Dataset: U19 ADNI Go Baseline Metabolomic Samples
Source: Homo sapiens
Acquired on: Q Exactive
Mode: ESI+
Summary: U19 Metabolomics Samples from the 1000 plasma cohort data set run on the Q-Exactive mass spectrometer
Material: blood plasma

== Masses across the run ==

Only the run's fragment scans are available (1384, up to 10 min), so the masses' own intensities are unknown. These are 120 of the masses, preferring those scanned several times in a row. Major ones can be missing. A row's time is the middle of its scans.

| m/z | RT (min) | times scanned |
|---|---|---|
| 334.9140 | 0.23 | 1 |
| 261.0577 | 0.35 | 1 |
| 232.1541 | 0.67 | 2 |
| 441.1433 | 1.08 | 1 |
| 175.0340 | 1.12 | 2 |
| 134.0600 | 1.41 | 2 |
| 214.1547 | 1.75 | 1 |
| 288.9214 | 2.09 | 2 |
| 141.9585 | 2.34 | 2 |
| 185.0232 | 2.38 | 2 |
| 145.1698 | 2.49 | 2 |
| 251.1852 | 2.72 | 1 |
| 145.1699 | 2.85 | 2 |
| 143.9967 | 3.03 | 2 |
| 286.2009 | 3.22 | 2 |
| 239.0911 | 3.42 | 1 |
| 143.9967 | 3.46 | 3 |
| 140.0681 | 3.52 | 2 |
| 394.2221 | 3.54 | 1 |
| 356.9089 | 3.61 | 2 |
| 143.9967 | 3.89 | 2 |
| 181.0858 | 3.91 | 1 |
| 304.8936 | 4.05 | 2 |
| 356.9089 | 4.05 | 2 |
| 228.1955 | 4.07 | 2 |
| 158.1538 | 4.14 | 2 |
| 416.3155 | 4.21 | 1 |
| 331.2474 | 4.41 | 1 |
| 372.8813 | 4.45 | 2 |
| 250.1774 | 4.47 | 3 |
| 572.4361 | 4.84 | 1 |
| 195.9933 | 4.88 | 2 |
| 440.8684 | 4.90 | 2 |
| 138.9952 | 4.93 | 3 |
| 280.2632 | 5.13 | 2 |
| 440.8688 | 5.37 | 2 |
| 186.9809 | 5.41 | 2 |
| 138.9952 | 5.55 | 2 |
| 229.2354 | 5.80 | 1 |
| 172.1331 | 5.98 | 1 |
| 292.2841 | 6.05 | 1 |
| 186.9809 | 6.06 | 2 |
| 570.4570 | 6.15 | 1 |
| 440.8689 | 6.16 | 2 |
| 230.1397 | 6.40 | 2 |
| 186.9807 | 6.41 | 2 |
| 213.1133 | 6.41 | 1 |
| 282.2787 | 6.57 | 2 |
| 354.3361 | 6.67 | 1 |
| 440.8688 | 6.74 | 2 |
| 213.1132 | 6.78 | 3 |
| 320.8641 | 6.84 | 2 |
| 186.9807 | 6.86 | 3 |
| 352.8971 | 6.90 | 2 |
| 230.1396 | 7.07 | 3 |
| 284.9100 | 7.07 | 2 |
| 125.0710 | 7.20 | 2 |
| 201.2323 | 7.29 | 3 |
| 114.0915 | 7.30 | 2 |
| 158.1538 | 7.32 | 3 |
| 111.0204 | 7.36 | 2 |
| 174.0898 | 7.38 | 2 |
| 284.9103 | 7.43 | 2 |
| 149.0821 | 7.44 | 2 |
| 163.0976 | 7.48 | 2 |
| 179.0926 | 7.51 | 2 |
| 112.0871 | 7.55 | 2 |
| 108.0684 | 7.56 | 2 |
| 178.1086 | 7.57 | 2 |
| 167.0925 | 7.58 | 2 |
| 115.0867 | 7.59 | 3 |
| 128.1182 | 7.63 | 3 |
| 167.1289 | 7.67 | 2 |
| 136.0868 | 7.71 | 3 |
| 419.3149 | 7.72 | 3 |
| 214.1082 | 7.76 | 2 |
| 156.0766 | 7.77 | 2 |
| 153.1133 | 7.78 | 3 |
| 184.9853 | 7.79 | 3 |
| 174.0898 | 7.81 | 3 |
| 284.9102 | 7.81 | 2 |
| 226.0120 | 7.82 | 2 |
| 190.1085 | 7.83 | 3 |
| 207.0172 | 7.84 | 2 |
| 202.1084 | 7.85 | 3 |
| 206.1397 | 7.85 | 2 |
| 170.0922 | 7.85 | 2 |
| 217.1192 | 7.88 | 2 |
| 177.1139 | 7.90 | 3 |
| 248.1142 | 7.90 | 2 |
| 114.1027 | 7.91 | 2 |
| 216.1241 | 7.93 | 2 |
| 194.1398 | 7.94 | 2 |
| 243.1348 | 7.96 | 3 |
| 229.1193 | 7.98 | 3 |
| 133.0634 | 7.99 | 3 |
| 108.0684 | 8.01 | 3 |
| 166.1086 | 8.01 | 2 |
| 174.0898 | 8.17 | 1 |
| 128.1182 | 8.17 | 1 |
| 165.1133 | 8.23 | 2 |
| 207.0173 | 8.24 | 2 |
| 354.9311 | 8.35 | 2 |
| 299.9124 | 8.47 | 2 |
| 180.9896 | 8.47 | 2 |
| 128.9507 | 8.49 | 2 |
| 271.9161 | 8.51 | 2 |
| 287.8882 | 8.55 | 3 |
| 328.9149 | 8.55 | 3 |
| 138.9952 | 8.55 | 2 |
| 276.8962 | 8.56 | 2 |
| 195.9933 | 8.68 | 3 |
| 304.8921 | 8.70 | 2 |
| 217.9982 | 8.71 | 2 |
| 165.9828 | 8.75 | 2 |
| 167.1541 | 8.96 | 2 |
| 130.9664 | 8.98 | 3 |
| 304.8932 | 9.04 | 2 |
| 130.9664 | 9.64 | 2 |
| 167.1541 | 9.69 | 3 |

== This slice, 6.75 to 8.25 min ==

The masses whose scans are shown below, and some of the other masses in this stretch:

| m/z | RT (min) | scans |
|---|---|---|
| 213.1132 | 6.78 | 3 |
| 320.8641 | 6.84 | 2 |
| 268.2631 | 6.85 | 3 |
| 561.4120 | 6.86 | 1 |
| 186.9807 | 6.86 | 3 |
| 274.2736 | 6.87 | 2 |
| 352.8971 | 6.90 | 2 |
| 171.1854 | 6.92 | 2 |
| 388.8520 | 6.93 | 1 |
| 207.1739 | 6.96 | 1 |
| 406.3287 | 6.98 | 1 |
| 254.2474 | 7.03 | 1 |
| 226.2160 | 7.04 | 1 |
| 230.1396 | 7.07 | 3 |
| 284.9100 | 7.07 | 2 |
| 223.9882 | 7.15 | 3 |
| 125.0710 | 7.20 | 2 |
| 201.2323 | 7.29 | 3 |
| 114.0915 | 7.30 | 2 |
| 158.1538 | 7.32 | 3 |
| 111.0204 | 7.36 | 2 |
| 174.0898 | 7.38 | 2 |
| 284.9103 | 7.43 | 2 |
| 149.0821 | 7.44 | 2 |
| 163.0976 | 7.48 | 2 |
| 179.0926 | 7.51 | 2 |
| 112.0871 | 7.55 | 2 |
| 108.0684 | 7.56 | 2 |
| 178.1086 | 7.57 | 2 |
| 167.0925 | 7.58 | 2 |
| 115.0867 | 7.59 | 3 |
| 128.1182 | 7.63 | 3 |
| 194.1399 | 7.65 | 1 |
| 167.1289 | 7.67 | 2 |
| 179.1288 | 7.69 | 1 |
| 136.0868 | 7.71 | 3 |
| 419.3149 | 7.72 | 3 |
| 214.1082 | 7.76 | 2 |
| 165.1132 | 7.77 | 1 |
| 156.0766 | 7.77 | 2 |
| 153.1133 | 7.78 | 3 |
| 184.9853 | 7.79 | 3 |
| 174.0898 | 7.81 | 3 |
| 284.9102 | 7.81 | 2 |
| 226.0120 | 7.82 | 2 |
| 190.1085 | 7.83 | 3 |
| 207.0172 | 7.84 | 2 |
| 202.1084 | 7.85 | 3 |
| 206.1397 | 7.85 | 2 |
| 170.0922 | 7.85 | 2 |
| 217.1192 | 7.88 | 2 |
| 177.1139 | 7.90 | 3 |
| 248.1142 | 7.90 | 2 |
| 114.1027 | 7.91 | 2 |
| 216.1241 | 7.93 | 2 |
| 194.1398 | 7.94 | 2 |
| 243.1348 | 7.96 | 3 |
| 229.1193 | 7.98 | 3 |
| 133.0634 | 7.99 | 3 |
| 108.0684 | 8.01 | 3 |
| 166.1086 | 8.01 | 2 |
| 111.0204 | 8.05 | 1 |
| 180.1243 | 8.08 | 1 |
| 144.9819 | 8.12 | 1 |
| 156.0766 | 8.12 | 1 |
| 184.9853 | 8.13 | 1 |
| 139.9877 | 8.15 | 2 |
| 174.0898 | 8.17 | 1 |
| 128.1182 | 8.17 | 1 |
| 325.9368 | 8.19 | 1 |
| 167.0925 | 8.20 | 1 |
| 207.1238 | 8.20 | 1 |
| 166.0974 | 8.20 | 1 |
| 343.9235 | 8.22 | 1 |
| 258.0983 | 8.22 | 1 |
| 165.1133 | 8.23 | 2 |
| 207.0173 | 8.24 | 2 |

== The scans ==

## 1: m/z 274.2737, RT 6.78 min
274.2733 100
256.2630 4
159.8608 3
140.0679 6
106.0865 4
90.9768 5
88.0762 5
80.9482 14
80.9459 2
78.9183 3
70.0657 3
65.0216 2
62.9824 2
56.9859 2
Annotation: The ion is C16H36NO2+. A better scan would help confirm this.

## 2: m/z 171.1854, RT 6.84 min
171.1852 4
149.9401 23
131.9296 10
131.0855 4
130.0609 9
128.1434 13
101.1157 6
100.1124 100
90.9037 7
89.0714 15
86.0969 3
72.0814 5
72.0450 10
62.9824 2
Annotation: C10H23N2+; most likely C10H22N2 as [M+H]+. No structure assigned.
Fragment ions: m/z 72.0814 C4H10N+ (C6H13N lost) | m/z 100.1124 C6H14N+ (C4H9N lost) | m/z 128.1434 C8H18N+ (C2H5N lost) | m/z 171.1852 precursor

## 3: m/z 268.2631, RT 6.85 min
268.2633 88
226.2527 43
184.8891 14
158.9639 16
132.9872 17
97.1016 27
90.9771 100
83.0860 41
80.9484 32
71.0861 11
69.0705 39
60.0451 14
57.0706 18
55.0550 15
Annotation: Tentative composition C17H34NO+.
Candidates for C17H33NO [M+H]+, with the chance of each: N-[(E)-pentadec-2-enyl]acetamide, CCCCCCCCCCCCC=CCNC(C)=O 37% | none of these 63%
Fragment ions: m/z 55.0550 C4H7+ | m/z 57.0706 C4H9+ | m/z 60.0451 C2H6NO+ | m/z 69.0705 C5H9+ (C12H25NO lost) | m/z 71.0861 C5H11+ (C12H23NO lost) | m/z 83.0860 C6H11+ (C11H23NO lost) | m/z 97.1016 C7H13+ (C10H21NO lost) | m/z 226.2527 C15H32N+ (C2H2O lost) | m/z 268.2633 precursor

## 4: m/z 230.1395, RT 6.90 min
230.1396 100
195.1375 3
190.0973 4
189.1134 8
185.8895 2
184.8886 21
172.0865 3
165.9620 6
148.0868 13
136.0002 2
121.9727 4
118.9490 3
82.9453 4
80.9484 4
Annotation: The ion is C12H16N5+. A better scan would help confirm this.

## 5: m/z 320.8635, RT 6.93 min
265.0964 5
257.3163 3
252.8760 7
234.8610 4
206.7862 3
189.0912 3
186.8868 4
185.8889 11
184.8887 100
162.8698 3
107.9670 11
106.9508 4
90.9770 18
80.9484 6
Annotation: Reads as inorganic or metal-containing ion.

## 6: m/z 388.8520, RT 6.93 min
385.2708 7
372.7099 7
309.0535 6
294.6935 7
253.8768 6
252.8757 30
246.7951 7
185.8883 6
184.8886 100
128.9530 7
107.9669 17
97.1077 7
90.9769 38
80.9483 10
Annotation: Reads as inorganic or metal-containing ion.

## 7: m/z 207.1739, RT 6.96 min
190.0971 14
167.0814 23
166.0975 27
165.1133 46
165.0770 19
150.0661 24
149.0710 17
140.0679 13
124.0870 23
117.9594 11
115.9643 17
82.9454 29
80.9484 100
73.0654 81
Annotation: Tentative composition C14H23O+. This spectrum alone may not be enough to confirm it. Some main peaks are unassigned, so the spectrum may be mixed.

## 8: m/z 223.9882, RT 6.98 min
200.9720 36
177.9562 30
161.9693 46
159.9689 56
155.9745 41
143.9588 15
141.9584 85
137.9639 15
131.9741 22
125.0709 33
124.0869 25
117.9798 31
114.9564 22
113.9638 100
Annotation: Reads as inorganic or metal-containing ion.

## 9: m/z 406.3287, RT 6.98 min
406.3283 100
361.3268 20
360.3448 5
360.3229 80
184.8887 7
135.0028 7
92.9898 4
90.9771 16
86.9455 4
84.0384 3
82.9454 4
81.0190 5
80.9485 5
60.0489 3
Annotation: C23H45NNaO3+; most likely C23H45NO3 as [M+Na]+. No structure assigned. This ion alone may not settle the call.
Fragment ions: m/z 360.3229 C22H43NNaO+ (CH2O2 lost) | m/z 406.3283 precursor

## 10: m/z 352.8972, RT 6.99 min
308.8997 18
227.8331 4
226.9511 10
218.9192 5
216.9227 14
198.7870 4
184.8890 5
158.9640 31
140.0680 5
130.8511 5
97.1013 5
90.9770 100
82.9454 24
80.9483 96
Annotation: Reads as inorganic or metal-containing ion.

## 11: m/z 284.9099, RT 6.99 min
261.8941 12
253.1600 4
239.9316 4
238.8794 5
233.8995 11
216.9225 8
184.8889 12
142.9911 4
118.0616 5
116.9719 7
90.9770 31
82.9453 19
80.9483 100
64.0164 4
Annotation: Reads as inorganic or metal-containing ion.

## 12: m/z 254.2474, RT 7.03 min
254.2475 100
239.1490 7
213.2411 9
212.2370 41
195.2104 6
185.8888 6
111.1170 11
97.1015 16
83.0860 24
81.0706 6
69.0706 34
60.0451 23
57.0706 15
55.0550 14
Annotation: C16H32NO+; most likely C16H31NO as [M+H]+. No structure assigned.
Fragment ions: m/z 55.0550 C4H7+ (C12H25NO lost) | m/z 57.0706 C4H9+ (C12H23NO lost) | m/z 60.0451 C2H6NO+ (C14H26 lost) | m/z 69.0706 C5H9+ (C11H23NO lost) | m/z 81.0706 C6H9+ (C10H23NO lost) | m/z 83.0860 C6H11+ (C10H21NO lost) | m/z 97.1015 C7H13+ (C9H19NO lost) | m/z 111.1170 C8H15+ (C8H17NO lost) | m/z 195.2104 C14H27+ (C2H5NO lost) | m/z 212.2370 C14H30N+ (C2H2O lost) | m/z 254.2475 precursor

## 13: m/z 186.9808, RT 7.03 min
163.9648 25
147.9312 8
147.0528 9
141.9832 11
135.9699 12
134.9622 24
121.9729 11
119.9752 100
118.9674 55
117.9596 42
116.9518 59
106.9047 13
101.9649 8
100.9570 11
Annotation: Reads as inorganic or metal-containing ion.

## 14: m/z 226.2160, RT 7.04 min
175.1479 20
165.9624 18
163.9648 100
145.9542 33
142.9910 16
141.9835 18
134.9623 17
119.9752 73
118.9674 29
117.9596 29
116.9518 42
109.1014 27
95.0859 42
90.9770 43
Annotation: The ion is C14H28NO+. A better scan would help confirm this. Some main peaks are unassigned, so the spectrum may be mixed.

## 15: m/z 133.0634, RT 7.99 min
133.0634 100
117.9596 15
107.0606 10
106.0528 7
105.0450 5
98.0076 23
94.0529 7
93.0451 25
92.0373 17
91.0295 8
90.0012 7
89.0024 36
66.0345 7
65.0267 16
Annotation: Mass differences fit HCN to 106.0528. Small ions: 105.0450 C6H5N2+, 93.0451 C5H5N2+, 91.0295 C5H3N2+. Formula: undetermined. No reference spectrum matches.

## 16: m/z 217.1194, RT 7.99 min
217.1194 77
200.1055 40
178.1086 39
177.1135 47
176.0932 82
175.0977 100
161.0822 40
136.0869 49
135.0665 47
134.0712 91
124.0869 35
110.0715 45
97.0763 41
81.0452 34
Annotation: Tentative composition C10H13N6+. A better scan would help confirm this.
Fragment ions: m/z 81.0452 C4H5N2+ (C6H8N4 lost) | m/z 97.0763 C5H9N2+ (C5H4N4 lost) | m/z 110.0715 C5H8N3+ (C5H5N3 lost) | m/z 124.0869 C6H10N3+ (C4H3N3 lost) | m/z 134.0712 C7H8N3+ (C3H5N3 lost) | m/z 135.0665 C6H7N4+ (C4H6N2 lost) | m/z 136.0869 C7H10N3+ (C3H3N3 lost) | m/z 161.0822 C8H9N4+ (C2H4N2 lost) | m/z 175.0977 C9H11N4+ (CH2N2 lost) | m/z 176.0932 C8H10N5+ (C2H3N lost) | m/z 178.1086 C8H12N5+ (C2HN lost) | m/z 217.1194 precursor

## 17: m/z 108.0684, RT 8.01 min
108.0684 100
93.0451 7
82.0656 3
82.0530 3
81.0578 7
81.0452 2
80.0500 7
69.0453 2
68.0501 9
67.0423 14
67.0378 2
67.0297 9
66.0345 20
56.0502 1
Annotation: Mass differences fit HCN to 81.0578. Small ions: 93.0451 C5H5N2+, 81.0452 C4H5N2+, 80.0500 C5H6N+. Formula: undetermined. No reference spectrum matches.

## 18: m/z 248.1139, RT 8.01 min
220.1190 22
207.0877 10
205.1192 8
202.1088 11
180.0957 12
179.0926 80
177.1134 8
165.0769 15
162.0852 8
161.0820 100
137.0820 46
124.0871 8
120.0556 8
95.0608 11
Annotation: Mass differences fit CO to 220.1190, CH2O2 to 202.1088. Ranked ion formulas (unconfirmed): C11H14N5O2+, score 0.85. Top candidate: [M+H]+ of C11H13N5O2. Under C11H14N5O2+: assigned product ions: 220.1190 C10H14N5O+, 207.0877 C9H11N4O2+, 202.1088 C10H12N5+, 179.0926 C8H11N4O+, 165.0769 C7H9N4O+, 161.0820 C8H9N4+, 137.0820 C6H9N4+, 124.0871 C6H10N3+, 120.0556 C6H6N3+, 95.0608 C5H7N2+. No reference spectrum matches.

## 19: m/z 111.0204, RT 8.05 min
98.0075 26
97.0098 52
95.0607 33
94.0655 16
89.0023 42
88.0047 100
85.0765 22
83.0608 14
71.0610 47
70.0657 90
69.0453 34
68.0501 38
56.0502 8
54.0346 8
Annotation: Formula: undetermined. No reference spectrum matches.

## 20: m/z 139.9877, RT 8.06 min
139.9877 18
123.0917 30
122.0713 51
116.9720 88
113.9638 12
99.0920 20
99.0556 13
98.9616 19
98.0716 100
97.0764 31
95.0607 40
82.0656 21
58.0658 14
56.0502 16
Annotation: Reads as inorganic or metal-containing ion. A better scan would help confirm this.

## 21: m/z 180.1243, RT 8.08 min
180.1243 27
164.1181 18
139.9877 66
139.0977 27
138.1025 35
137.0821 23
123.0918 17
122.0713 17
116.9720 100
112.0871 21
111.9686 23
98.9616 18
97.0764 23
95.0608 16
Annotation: Tentative composition C8H14N5+.

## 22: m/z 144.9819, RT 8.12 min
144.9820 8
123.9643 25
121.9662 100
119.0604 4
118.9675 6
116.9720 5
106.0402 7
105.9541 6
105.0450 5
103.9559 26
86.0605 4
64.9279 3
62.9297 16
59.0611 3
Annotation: Reads as inorganic or metal-containing ion.

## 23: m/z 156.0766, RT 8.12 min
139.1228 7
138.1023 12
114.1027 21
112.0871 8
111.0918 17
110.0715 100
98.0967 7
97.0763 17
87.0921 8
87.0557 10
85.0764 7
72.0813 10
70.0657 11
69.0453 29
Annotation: Tentatively histidine, NC(Cc1c[nH]cn1)C(=O)O (C6H9N3O2, [M+H]+).
Candidates for C6H9N3O2 [M+H]+, with the chance of each: histidine, NC(Cc1c[nH]cn1)C(=O)O 63% | none of these 37%
Fragment ions: m/z 69.0453 C3H5N2+ (C3H5NO2 lost) | m/z 70.0657 C4H8N+ (C2H2N2O2 lost) | m/z 72.0813 C4H10N+ (C2N2O2 lost) | m/z 85.0764 C4H9N2+ (C2HNO2 lost) | m/z 87.0557 C3H7N2O+ (C3H3NO lost) | m/z 97.0763 C5H9N2+ (CHNO2 lost) | m/z 110.0715 C5H8N3+ (CH2O2 lost) | m/z 112.0871 C5H10N3+ (CO2 lost)

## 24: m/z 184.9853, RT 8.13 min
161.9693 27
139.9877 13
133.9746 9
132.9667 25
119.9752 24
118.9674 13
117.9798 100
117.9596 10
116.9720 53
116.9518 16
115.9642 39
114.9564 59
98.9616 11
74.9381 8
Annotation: Reads as inorganic or metal-containing ion.

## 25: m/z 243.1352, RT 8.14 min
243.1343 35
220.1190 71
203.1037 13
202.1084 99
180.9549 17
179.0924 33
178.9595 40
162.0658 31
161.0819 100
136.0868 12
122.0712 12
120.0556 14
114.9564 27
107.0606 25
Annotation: Tentative composition C12H15N6+. This ion alone may not settle the call.
Fragment ions: m/z 107.0606 C6H7N2+ (C6H8N4 lost) | m/z 120.0556 C6H6N3+ (C6H9N3 lost) | m/z 122.0712 C6H8N3+ (C6H7N3 lost) | m/z 136.0868 C7H10N3+ (C5H5N3 lost) | m/z 161.0819 C8H9N4+ (C4H6N2 lost) | m/z 162.0658 C6H6N6+• | m/z 202.1084 C10H12N5+ (C2H3N lost) | m/z 203.1037 C9H11N6+ (C3H4 lost) | m/z 243.1343 precursor

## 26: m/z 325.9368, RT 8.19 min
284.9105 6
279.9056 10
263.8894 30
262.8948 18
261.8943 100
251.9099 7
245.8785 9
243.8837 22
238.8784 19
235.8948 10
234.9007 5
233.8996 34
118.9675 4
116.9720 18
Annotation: Reads as inorganic or metal-containing ion.

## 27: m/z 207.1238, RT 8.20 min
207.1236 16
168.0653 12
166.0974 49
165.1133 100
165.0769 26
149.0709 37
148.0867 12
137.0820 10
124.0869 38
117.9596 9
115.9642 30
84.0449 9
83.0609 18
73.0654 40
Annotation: Tentative composition C10H15N4O+.
Fragment ions: m/z 73.0654 C4H9O+ (C6H6N4 lost) | m/z 83.0609 C4H7N2+ (C6H8N2O lost) | m/z 84.0449 C4H6NO+ (C6H9N3 lost) | m/z 124.0869 C6H10N3+ (C4H5NO lost) | m/z 137.0820 C6H9N4+ (C4H6O lost) | m/z 148.0867 C8H10N3+ (C2H5NO lost) | m/z 149.0709 C8H9N2O+ (C2H6N2 lost) | m/z 165.0769 C7H9N4O+ (C3H6 lost) | m/z 165.1133 C8H13N4+ (C2H2O lost) | m/z 166.0974 C8H12N3O+ (C2H3N lost) | m/z 207.1236 precursor

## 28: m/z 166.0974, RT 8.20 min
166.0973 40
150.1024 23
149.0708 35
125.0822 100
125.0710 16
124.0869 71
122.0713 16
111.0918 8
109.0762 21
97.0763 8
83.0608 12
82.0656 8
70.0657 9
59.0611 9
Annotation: C8H12N3O+; most likely C8H11N3O as [M+H]+. No structure assigned.
Fragment ions: m/z 59.0611 C2H7N2+ (C6H5NO lost) | m/z 70.0657 C4H8N+ (C4H4N2O lost) | m/z 82.0656 C5H8N+ (C3H4N2O lost) | m/z 83.0608 C4H7N2+ (C4H5NO lost) | m/z 97.0763 C5H9N2+ (C3H3NO lost) | m/z 109.0762 C6H9N2+ (C2H3NO lost) | m/z 111.0918 C6H11N2+ (C2HNO lost) | m/z 122.0713 C6H8N3+ (C2H4O lost) | m/z 124.0869 C6H10N3+ (C2H2O lost) | m/z 125.0710 C6H9N2O+ (C2H3N lost) | m/z 149.0708 C8H9N2O+ (NH3 lost) | m/z 166.0973 precursor

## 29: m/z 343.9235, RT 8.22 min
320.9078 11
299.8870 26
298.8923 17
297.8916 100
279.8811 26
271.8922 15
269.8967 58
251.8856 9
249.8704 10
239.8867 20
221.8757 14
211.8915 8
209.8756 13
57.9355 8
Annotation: Reads as inorganic or metal-containing ion.

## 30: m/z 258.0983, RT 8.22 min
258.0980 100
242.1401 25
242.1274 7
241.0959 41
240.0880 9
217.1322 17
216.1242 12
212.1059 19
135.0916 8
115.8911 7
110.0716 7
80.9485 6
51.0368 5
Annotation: Tentative composition C12H12N5O2+.

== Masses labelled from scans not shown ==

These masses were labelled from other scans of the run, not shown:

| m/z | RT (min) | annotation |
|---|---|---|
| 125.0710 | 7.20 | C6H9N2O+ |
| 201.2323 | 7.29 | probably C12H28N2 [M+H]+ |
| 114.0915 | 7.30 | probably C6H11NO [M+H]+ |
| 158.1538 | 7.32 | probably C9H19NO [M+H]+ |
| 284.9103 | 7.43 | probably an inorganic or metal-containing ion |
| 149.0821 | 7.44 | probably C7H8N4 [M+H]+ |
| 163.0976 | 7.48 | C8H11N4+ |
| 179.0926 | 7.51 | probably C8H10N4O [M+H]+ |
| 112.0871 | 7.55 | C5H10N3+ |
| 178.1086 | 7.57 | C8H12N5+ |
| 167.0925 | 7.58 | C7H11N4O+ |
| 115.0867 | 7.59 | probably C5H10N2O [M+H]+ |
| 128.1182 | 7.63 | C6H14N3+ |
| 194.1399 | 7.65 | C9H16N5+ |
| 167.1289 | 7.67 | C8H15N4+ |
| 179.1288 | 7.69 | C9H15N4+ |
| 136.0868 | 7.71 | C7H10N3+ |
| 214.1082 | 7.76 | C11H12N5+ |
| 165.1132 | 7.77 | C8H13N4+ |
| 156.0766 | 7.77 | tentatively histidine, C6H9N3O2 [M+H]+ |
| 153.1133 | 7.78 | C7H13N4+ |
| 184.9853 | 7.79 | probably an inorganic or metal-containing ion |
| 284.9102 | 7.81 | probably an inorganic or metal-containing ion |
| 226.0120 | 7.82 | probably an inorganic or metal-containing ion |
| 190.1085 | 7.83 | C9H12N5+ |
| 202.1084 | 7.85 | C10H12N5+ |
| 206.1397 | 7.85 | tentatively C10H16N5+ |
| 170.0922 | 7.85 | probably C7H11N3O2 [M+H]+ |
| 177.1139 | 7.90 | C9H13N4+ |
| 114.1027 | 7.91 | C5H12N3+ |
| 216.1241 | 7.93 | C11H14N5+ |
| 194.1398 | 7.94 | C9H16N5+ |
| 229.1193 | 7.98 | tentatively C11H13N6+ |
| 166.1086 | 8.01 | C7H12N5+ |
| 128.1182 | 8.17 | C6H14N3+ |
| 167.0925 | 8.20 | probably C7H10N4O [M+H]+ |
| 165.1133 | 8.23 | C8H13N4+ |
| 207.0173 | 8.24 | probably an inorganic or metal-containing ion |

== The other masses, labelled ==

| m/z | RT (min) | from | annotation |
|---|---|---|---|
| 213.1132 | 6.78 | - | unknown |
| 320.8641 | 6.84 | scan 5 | probably an inorganic or metal-containing ion |
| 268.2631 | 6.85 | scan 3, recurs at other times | tentatively C17H34NO+ (perhaps background, or a peak's tail) |
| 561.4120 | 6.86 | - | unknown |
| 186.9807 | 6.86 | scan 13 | probably an inorganic or metal-containing ion |
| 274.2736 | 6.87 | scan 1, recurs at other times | probably C16H36NO2+ (perhaps background, or a peak's tail) |
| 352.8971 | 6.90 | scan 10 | probably an inorganic or metal-containing ion |
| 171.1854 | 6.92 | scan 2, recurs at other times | probably C10H22N2 [M+H]+ (perhaps background, or a peak's tail) |
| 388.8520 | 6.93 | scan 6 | probably an inorganic or metal-containing ion |
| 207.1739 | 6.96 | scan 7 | tentatively C14H23O+ (the spectrum may be mixed) |
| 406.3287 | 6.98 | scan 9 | probably C23H45NO3 [M+Na]+ |
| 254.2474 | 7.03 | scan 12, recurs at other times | probably C16H31NO [M+H]+ (perhaps background, or a peak's tail) |
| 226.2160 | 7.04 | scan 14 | probably C14H28NO+ (the spectrum may be mixed) |
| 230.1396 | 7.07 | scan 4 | probably C12H16N5+ |
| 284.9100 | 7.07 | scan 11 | probably an inorganic or metal-containing ion |
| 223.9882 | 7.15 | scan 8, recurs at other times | probably an inorganic or metal-containing ion (perhaps background, or a peak's tail) |
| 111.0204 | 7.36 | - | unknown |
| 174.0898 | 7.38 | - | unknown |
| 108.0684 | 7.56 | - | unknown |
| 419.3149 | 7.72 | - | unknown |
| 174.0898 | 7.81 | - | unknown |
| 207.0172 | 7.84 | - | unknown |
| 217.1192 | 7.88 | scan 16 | tentatively C10H13N6+ |
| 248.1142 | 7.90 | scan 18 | unknown |
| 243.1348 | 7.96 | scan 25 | tentatively C12H15N6+ |
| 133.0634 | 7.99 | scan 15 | unknown |
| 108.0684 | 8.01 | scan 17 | unknown |
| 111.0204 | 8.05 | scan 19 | unknown |
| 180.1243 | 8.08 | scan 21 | tentatively C8H14N5+ |
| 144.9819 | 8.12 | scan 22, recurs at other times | probably an inorganic or metal-containing ion (perhaps background, or a peak's tail) |
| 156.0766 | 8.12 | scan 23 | tentatively histidine, C6H9N3O2 [M+H]+ |
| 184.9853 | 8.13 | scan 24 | probably an inorganic or metal-containing ion |
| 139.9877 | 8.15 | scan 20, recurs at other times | probably an inorganic or metal-containing ion (perhaps background, or a peak's tail) |
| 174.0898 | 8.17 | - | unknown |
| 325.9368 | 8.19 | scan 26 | probably an inorganic or metal-containing ion |
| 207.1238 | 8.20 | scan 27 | tentatively C10H15N4O+ |
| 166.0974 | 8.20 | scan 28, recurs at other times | probably C8H11N3O [M+H]+ (perhaps background, or a peak's tail) |
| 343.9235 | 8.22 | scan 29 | probably an inorganic or metal-containing ion |
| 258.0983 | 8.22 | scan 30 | tentatively C12H12N5O2+ |